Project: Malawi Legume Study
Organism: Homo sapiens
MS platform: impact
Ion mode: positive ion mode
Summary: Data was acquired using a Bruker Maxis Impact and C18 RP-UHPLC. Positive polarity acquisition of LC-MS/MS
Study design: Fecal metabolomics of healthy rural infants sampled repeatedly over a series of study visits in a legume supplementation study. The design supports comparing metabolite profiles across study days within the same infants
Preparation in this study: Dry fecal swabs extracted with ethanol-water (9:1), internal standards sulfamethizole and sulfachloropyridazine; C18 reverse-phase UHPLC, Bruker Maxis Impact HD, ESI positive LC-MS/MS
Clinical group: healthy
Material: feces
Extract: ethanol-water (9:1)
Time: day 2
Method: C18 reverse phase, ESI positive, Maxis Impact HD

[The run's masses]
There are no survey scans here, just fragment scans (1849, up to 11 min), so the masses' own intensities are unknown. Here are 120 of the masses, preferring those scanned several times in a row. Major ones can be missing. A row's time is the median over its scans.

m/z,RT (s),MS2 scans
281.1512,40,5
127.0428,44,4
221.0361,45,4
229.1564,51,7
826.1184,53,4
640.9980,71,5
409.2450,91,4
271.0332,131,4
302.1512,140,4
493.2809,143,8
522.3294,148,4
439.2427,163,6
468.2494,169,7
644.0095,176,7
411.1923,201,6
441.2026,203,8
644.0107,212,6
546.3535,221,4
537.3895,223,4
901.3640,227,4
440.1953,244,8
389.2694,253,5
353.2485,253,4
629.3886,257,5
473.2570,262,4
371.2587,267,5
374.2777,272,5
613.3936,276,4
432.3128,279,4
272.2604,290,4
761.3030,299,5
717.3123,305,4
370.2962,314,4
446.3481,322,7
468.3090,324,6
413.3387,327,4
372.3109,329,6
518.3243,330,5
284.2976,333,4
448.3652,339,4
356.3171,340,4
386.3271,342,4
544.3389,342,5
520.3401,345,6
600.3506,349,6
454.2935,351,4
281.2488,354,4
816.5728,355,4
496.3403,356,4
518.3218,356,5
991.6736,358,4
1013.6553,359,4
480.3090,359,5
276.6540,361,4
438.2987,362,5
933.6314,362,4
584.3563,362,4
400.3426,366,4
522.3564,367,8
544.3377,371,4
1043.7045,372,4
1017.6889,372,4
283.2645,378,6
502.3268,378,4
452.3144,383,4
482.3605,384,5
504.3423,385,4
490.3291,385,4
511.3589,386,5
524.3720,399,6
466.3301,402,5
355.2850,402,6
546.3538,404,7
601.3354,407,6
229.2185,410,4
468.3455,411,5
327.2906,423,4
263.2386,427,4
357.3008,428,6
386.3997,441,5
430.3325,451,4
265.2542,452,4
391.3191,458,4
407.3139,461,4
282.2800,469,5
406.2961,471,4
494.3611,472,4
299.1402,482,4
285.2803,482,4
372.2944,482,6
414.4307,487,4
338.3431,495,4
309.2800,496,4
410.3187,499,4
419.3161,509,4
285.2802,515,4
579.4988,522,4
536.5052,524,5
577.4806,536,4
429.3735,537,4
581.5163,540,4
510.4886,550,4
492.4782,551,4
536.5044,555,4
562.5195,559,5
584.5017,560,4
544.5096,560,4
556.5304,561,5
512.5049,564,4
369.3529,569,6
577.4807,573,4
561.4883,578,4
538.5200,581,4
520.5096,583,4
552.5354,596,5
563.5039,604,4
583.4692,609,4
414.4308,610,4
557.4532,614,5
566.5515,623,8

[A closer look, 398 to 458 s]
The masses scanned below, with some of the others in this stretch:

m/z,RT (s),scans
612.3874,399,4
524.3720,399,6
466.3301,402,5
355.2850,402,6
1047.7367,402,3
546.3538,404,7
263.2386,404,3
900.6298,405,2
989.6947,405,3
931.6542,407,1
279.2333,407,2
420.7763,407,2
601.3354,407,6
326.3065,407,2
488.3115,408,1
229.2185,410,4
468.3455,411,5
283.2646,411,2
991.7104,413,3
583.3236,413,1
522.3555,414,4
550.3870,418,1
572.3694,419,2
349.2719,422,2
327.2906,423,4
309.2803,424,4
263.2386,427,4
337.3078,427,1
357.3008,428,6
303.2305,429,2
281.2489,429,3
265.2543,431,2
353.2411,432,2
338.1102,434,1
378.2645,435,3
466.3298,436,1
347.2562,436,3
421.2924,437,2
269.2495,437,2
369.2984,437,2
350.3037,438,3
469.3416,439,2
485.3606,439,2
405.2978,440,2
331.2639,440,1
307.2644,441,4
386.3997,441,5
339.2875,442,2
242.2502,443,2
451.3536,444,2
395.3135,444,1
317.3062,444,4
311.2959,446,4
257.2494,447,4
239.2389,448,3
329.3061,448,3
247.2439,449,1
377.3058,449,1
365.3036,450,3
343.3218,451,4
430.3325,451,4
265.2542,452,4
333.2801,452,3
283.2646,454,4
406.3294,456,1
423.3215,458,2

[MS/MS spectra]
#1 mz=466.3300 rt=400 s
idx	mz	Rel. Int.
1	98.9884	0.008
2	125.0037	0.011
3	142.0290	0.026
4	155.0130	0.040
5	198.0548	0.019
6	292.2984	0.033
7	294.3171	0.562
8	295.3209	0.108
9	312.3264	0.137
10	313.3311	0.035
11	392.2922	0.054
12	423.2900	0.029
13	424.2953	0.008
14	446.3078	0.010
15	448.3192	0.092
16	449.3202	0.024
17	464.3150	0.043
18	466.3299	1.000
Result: Ion C23H49NO6P+, likely [M+H]+ of C23H48NO6P; structure open. Confidence 0.96. Class: Glycerophospholipids.
Candidates for C23H48NO6P [M+H]+, with the chance of each:
  CCCCCCCCC=CCCCCCCCCNCCOP(=O)(O)OCC(O)CO (in silico) 0.09
  not listed 0.91
Peaks:
  m/z 466.3299 precursor
  m/z 448.3192 C23H47NO5P+ (H2O lost)
  m/z 423.2900 C21H44O6P+ (C2H5N lost)
  m/z 392.2922 C20H43NO4P+ (C3H6O2 lost)
  m/z 312.3264 C20H42NO+
  m/z 294.3171 C20H40N+

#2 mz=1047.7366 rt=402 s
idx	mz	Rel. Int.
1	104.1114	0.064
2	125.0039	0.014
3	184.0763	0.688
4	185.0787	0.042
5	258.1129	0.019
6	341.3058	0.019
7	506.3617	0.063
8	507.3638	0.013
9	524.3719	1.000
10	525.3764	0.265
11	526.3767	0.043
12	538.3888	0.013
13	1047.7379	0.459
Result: Best ion formula, uncertain: C52H109N2O14P2+. Some main peaks are unassigned, so the spectrum may be mixed.

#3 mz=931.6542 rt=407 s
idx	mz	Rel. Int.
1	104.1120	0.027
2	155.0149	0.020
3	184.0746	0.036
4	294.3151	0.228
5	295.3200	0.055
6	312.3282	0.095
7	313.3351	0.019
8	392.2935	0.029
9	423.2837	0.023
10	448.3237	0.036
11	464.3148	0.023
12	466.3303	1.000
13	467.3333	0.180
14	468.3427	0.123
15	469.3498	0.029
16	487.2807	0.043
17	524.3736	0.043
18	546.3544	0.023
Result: Appears at about the same time as scan 1, and together they fit one molecule, C23H48NO6P, as [M+H]+ there and [2M+H]+ here. So this ion is probably C46H97N2O12P2+.
Peaks:
  m/z 524.3736 C26H55NO7P+
  m/z 312.3282 C20H42NO+
  m/z 294.3151 C20H40N+

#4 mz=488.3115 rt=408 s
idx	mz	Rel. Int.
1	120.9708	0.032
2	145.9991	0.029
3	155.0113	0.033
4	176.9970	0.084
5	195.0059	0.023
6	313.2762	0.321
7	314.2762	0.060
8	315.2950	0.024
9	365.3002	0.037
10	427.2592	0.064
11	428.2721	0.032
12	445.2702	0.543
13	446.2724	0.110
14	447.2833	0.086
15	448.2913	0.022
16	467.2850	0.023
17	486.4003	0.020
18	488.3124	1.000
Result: A weak lead: LPE O-18:1, C23H48NO6P, [M+Na]+. Confidence 0.69.
Peaks:
  m/z 488.3124 precursor
  m/z 447.2833 C21H45NaO6P+ (C2H3N lost)
  m/z 445.2702 C21H43NaO6P+ (C2H5N lost)
  m/z 427.2592 C21H41NaO5P+ (C2H7NO lost)
  m/z 313.2762 C19H37O3+
  m/z 145.9991 C2H6NNaO3P+

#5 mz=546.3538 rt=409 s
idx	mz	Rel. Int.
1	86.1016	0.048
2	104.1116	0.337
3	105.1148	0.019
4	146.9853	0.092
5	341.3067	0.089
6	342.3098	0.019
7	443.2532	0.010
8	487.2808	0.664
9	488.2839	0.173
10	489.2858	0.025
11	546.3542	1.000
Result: Lipid LPC 18:0 (C26H54NO7P, [M+Na]+), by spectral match. The spectrum gives chain length, not branching or attachment site. Belongs to lysophosphatidylcholine.
Peaks:
  m/z 546.3542 precursor
  m/z 487.2808 C23H45NaO7P+ (C3H9N lost)
  m/z 341.3067 C21H41O3+
  m/z 146.9853 C4H4O4P+

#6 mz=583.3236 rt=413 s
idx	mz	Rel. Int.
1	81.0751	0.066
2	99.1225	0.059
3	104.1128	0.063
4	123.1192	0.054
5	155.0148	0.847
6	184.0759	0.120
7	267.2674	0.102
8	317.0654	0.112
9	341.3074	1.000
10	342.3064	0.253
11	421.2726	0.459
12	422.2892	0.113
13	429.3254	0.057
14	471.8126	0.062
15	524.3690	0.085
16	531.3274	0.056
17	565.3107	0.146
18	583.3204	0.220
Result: Likely the lipid LPI 18:0 (C27H53O12P, [M+H-H2O]+). Confidence 0.78.
Peaks:
  m/z 429.3254 C24H45O6+
  m/z 421.2726 C21H42O6P+
  m/z 341.3074 C21H41O3+
  m/z 267.2674 C18H35O+

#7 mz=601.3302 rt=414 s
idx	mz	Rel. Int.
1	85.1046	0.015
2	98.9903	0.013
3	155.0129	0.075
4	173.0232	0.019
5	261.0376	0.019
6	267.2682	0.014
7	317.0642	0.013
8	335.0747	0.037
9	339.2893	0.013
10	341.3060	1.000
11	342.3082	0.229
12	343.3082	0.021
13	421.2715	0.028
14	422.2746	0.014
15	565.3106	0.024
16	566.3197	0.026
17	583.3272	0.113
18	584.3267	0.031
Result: Likely the lipid LPI 18:0 (C27H53O12P, [M+H]+). Confidence 0.79.
Peaks:
  m/z 583.3272 C27H52O11P+ (H2O lost)
  m/z 341.3060 C21H41O3+

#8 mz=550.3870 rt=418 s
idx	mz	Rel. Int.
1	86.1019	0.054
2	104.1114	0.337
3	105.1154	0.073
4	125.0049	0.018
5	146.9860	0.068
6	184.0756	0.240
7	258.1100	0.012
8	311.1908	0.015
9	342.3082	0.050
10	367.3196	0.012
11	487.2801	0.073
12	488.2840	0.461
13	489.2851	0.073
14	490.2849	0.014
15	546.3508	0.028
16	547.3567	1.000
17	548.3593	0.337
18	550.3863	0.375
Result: Composition C28H57NO7P+; not identified further. This ion alone may not settle the call. Some main peaks are unassigned, so the spectrum may be mixed.

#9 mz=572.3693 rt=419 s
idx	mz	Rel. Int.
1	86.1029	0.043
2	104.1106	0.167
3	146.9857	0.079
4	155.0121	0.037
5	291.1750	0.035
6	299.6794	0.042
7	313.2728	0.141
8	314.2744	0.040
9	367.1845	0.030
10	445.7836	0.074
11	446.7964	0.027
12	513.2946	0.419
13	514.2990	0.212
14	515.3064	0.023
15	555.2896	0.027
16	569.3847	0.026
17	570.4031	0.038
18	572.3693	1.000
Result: A weak lead: LPC 20:1, C28H56NO7P, [M+Na]+. Confidence 0.56.
Peaks:
  m/z 572.3693 precursor
  m/z 513.2946 C25H47NaO7P+ (C3H9N lost)
  m/z 367.1845 C14H33NaO7P+
  m/z 313.2728 C19H37O3+
  m/z 146.9857 C4H4O4P+

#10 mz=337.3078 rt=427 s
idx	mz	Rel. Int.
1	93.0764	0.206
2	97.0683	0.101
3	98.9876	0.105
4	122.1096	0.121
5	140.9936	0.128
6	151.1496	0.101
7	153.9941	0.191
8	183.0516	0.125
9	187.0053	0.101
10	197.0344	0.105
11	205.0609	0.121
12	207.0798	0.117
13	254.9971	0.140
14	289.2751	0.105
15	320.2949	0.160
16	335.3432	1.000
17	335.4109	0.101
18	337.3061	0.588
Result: Unknown.

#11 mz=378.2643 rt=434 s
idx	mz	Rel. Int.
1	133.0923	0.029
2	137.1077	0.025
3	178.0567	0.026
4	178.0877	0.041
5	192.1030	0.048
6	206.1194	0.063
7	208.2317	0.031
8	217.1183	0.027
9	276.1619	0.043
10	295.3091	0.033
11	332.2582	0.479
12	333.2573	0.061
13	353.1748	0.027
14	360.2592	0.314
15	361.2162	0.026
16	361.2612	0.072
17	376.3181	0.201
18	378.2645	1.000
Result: Composition C22H36NO4+; not identified further.

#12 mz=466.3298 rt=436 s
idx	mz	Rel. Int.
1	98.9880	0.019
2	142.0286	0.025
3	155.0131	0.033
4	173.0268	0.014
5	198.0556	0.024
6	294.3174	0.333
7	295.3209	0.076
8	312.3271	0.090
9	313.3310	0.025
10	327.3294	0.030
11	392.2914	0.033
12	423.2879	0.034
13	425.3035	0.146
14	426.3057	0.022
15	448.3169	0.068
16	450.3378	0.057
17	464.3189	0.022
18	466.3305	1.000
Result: Composition C23H49NO6P+; not identified further. Confidence 1.00. Class: Glycerophospholipids.
Peaks:
  m/z 466.3305 precursor
  m/z 425.3035 C21H46O6P+ (C2H3N lost)
  m/z 423.2879 C21H44O6P+ (C2H5N lost)
  m/z 392.2914 C20H43NO4P+ (C3H6O2 lost)
  m/z 327.3294 C21H43O2+
  m/z 312.3271 C20H42NO+
  m/z 294.3174 C20H40N+

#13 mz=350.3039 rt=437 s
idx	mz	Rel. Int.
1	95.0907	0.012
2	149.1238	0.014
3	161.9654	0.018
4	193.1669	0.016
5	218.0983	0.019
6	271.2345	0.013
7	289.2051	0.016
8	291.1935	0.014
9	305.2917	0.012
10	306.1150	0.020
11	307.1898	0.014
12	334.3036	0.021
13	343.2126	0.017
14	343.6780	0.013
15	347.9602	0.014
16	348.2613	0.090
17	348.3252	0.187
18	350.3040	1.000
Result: Best ion formula, uncertain: C22H40NO2+. A better scan would help confirm this.

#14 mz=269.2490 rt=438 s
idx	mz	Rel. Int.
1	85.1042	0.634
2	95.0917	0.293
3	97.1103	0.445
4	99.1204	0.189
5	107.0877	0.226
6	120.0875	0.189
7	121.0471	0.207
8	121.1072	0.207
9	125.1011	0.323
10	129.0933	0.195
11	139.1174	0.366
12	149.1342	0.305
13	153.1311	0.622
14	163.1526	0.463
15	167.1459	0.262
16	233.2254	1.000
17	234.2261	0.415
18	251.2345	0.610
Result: Best ion formula, uncertain: C17H33O2+. Some main peaks are unassigned, so the spectrum may be mixed.

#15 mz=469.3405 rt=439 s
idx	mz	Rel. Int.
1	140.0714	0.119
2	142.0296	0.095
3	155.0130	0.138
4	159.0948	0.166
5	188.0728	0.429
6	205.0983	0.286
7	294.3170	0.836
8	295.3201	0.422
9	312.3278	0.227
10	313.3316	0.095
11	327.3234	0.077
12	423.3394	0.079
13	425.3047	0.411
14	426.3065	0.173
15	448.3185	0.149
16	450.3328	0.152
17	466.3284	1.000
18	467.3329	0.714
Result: Composition C29H45N2O3+; not identified further.

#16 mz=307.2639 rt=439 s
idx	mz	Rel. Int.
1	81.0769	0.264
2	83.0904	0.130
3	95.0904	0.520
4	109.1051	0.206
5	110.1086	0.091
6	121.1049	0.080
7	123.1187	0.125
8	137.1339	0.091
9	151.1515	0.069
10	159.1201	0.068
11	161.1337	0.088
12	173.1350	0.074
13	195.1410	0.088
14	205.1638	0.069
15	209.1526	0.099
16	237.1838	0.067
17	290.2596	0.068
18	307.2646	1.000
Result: Composition C20H35O2+; not identified further.

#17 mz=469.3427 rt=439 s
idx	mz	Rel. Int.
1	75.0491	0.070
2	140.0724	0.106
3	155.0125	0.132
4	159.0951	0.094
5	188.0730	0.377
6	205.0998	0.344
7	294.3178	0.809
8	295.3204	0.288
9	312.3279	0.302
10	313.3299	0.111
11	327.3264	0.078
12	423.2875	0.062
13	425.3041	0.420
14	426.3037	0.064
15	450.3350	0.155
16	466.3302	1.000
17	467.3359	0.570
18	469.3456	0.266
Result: Ion C29H45N2O3+, likely [M+H]+ of C29H44N2O3; structure open.

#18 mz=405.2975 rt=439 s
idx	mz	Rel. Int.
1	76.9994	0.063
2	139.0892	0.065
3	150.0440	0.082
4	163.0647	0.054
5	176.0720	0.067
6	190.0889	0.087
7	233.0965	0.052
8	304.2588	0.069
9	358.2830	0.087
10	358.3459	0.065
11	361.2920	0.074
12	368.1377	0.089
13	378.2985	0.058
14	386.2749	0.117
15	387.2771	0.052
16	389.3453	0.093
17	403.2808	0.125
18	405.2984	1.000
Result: Composition C23H42NaO4+; not identified further. This ion alone may not settle the call.

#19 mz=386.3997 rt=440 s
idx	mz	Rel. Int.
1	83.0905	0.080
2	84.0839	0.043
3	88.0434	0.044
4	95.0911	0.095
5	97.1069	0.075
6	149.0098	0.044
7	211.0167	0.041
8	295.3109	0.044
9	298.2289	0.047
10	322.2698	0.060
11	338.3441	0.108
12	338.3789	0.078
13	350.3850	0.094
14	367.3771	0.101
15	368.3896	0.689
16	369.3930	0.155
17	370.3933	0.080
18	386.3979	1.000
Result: Best ion formula, uncertain: C24H52NO2+. Confidence 0.85.
Peaks:
  m/z 386.3979 precursor
  m/z 368.3896 C24H50NO+ (H2O lost)
  m/z 338.3789 C23H48N+ (CH4O2 lost)
  m/z 338.3441 C22H44NO+

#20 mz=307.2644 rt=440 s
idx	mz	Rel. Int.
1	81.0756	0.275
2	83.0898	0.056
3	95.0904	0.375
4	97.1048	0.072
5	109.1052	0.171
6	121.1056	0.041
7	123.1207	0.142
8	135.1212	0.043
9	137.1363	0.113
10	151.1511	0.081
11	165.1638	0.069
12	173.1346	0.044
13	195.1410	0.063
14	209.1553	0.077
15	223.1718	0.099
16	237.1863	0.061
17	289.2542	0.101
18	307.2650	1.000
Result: Composition C20H35O2+; not identified further. A better scan would help confirm this.

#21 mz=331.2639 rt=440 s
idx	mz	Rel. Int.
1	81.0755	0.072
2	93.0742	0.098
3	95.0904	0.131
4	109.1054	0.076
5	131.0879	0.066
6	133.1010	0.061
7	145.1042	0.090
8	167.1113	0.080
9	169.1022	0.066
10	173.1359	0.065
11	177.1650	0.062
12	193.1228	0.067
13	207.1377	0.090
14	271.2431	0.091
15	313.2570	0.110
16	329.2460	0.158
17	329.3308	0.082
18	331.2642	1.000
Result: Composition C22H35O2+; not identified further.

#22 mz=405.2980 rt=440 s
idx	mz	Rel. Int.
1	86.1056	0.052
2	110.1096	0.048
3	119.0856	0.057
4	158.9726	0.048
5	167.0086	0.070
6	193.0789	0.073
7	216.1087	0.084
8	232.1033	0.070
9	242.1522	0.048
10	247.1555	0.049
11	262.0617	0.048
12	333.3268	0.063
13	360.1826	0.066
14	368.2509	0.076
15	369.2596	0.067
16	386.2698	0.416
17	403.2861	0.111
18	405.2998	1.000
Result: Best ion formula, uncertain: C23H42NaO4+. This ion alone may not settle the call.

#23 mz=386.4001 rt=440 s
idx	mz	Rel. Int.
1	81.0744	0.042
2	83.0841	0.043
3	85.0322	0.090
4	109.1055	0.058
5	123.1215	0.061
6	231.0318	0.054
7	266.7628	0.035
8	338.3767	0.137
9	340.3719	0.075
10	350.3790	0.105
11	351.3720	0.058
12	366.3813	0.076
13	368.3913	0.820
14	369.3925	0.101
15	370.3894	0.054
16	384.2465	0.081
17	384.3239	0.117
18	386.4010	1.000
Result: Best ion formula, uncertain: C24H52NO2+. Confidence 0.80.
Peaks:
  m/z 386.4010 precursor
  m/z 368.3913 C24H50NO+ (H2O lost)
  m/z 350.3790 C24H48N+ (2 H2O lost)

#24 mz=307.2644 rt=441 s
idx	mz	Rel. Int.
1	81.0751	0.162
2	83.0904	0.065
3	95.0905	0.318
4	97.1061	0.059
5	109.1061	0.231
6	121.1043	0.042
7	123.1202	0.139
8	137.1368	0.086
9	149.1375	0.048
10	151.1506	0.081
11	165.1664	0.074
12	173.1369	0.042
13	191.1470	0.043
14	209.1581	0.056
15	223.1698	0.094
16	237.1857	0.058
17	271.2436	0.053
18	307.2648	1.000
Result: Composition C20H35O2+; not identified further. A better scan would help confirm this.

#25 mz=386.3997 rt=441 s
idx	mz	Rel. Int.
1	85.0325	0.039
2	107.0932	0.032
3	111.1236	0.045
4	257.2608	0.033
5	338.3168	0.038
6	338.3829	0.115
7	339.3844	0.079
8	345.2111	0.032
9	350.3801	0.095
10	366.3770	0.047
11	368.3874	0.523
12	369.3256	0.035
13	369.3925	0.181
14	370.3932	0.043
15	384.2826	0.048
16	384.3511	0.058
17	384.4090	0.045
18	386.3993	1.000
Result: Best ion formula, uncertain: C24H52NO2+. Confidence 0.83.
Peaks:
  m/z 386.3993 precursor
  m/z 368.3874 C24H50NO+ (H2O lost)
  m/z 350.3801 C24H48N+ (2 H2O lost)
  m/z 338.3829 C23H48N+ (CH4O2 lost)

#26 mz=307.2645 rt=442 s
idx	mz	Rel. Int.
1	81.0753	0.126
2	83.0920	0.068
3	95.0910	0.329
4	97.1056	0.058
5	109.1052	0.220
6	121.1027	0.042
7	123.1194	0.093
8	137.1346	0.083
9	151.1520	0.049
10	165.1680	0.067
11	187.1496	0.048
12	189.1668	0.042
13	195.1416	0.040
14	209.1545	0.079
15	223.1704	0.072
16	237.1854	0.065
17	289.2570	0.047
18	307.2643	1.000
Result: Composition C20H35O2+; not identified further. A better scan would help confirm this.

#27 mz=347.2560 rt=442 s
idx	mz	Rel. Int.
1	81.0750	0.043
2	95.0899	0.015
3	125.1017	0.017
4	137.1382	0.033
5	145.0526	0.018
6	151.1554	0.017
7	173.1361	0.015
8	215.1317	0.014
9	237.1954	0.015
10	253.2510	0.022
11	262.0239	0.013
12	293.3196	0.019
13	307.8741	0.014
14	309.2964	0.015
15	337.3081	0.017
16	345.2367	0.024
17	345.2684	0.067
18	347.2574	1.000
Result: Best ion formula, uncertain: C22H35O3+. A better scan would help confirm this.

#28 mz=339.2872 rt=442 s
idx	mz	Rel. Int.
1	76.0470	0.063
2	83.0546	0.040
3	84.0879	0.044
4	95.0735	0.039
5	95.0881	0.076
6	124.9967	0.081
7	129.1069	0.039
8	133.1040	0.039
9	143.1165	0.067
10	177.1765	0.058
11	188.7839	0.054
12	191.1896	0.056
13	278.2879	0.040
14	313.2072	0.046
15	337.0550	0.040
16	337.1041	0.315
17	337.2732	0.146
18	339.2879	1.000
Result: Best ion formula, uncertain: C21H39O3+. A better scan would help confirm this.

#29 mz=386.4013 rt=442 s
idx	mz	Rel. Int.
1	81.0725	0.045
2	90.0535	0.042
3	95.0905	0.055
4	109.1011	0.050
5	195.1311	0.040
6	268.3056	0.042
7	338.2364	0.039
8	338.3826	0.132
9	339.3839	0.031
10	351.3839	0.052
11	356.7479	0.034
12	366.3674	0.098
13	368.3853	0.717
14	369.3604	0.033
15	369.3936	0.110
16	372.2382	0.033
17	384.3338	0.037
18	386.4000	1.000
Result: Best ion formula, uncertain: C24H52NO2+. A better scan would help confirm this.

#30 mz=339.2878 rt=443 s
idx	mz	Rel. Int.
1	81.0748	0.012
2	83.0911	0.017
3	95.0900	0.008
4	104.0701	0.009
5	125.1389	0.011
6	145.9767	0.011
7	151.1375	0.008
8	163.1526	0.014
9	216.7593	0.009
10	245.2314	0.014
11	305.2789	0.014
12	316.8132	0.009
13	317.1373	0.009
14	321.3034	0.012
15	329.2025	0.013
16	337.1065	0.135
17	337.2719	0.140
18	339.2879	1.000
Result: Best ion formula, uncertain: C21H39O3+. A better scan would help confirm this.

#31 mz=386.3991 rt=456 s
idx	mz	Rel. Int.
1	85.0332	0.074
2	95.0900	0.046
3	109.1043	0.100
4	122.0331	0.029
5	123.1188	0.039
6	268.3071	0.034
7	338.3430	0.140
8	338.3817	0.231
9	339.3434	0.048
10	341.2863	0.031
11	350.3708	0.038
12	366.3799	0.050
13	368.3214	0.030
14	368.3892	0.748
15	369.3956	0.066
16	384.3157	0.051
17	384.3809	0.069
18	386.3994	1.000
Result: Best ion formula, uncertain: C24H52NO2+. Confidence 0.83.
Peaks:
  m/z 386.3994 precursor
  m/z 368.3892 C24H50NO+ (H2O lost)
  m/z 338.3817 C23H48N+ (CH4O2 lost)
  m/z 338.3430 C22H44NO+
  m/z 123.1188 C9H15+

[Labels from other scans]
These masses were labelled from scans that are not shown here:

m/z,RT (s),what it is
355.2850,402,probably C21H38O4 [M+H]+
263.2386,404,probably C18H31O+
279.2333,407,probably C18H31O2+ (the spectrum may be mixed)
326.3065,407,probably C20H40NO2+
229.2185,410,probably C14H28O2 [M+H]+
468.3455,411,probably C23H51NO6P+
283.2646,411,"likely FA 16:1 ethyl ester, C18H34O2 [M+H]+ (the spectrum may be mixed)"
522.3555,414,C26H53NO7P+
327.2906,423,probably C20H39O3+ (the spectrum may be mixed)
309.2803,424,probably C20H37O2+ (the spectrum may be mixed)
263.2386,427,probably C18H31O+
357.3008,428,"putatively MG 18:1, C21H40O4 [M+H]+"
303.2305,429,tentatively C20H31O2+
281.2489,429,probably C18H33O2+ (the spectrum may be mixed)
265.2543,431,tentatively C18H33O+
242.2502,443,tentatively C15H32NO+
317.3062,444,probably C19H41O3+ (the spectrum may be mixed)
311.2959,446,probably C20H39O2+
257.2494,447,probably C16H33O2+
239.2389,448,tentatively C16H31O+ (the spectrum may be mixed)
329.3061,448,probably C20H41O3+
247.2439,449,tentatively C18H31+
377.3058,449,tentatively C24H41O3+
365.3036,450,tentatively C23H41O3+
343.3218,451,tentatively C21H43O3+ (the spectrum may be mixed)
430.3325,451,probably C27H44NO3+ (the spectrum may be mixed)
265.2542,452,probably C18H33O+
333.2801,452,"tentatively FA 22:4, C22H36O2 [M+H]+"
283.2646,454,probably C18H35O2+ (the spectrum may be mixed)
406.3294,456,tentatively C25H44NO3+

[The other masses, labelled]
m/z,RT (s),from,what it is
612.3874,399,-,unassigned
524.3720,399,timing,probably [M+H]+ of the molecule that gives 546.3538 (putatively LPC 18:0)
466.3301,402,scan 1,probably C23H48NO6P [M+H]+
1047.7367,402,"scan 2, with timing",probably [2M+H]+ of the molecule that gives 546.3538 (putatively LPC 18:0)
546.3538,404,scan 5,"putatively LPC 18:0, C26H54NO7P [M+Na]+"
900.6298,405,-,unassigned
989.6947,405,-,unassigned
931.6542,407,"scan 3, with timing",probably [2M+H]+ of the molecule that gives 488.3115 (tentatively LPE O-18:1)
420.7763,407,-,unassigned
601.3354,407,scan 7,"likely LPI 18:0, C27H53O12P [M+H]+"
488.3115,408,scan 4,"tentatively LPE O-18:1, C23H48NO6P [M+Na]+"
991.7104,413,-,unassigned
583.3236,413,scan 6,"likely LPI 18:0, C27H53O12P [M+H-H2O]+"
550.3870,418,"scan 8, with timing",probably [M+H]+ of the molecule that gives 572.3694 (tentatively LPC 20:1)
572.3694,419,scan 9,"tentatively LPC 20:1, C28H56NO7P [M+Na]+"
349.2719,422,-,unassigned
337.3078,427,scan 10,unassigned
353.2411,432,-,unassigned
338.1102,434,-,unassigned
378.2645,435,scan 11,probably C22H36NO4+
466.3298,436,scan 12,C23H49NO6P+
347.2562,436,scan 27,tentatively C22H35O3+
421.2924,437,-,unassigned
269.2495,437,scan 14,tentatively C17H33O2+ (the spectrum may be mixed)
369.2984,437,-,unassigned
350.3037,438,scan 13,tentatively C22H40NO2+
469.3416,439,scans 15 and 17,probably C29H44N2O3 [M+H]+
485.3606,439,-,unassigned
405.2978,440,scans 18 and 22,probably C23H42NaO4+
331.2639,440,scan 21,probably C22H35O2+
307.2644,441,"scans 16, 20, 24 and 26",probably C20H35O2+
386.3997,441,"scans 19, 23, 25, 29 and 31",tentatively C24H52NO2+
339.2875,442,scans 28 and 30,tentatively C21H39O3+
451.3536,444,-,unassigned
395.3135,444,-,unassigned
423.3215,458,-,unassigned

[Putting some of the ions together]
- At 404 s, 3 masses probably come from one molecule, putatively LPC 18:0 (C26H54NO7P): 546.3538 [M+Na]+, 524.3720 [M+H]+ and 1047.7367 [2M+H]+.
- At 408 s, 2 masses probably come from one molecule, tentatively LPE O-18:1 (C23H48NO6P): 488.3115 [M+Na]+ and 931.6542 [2M+H]+.
- At 419 s, 2 masses probably come from one molecule, tentatively LPC 20:1 (C28H56NO7P): 572.3694 [M+Na]+ and 550.3870 [M+H]+.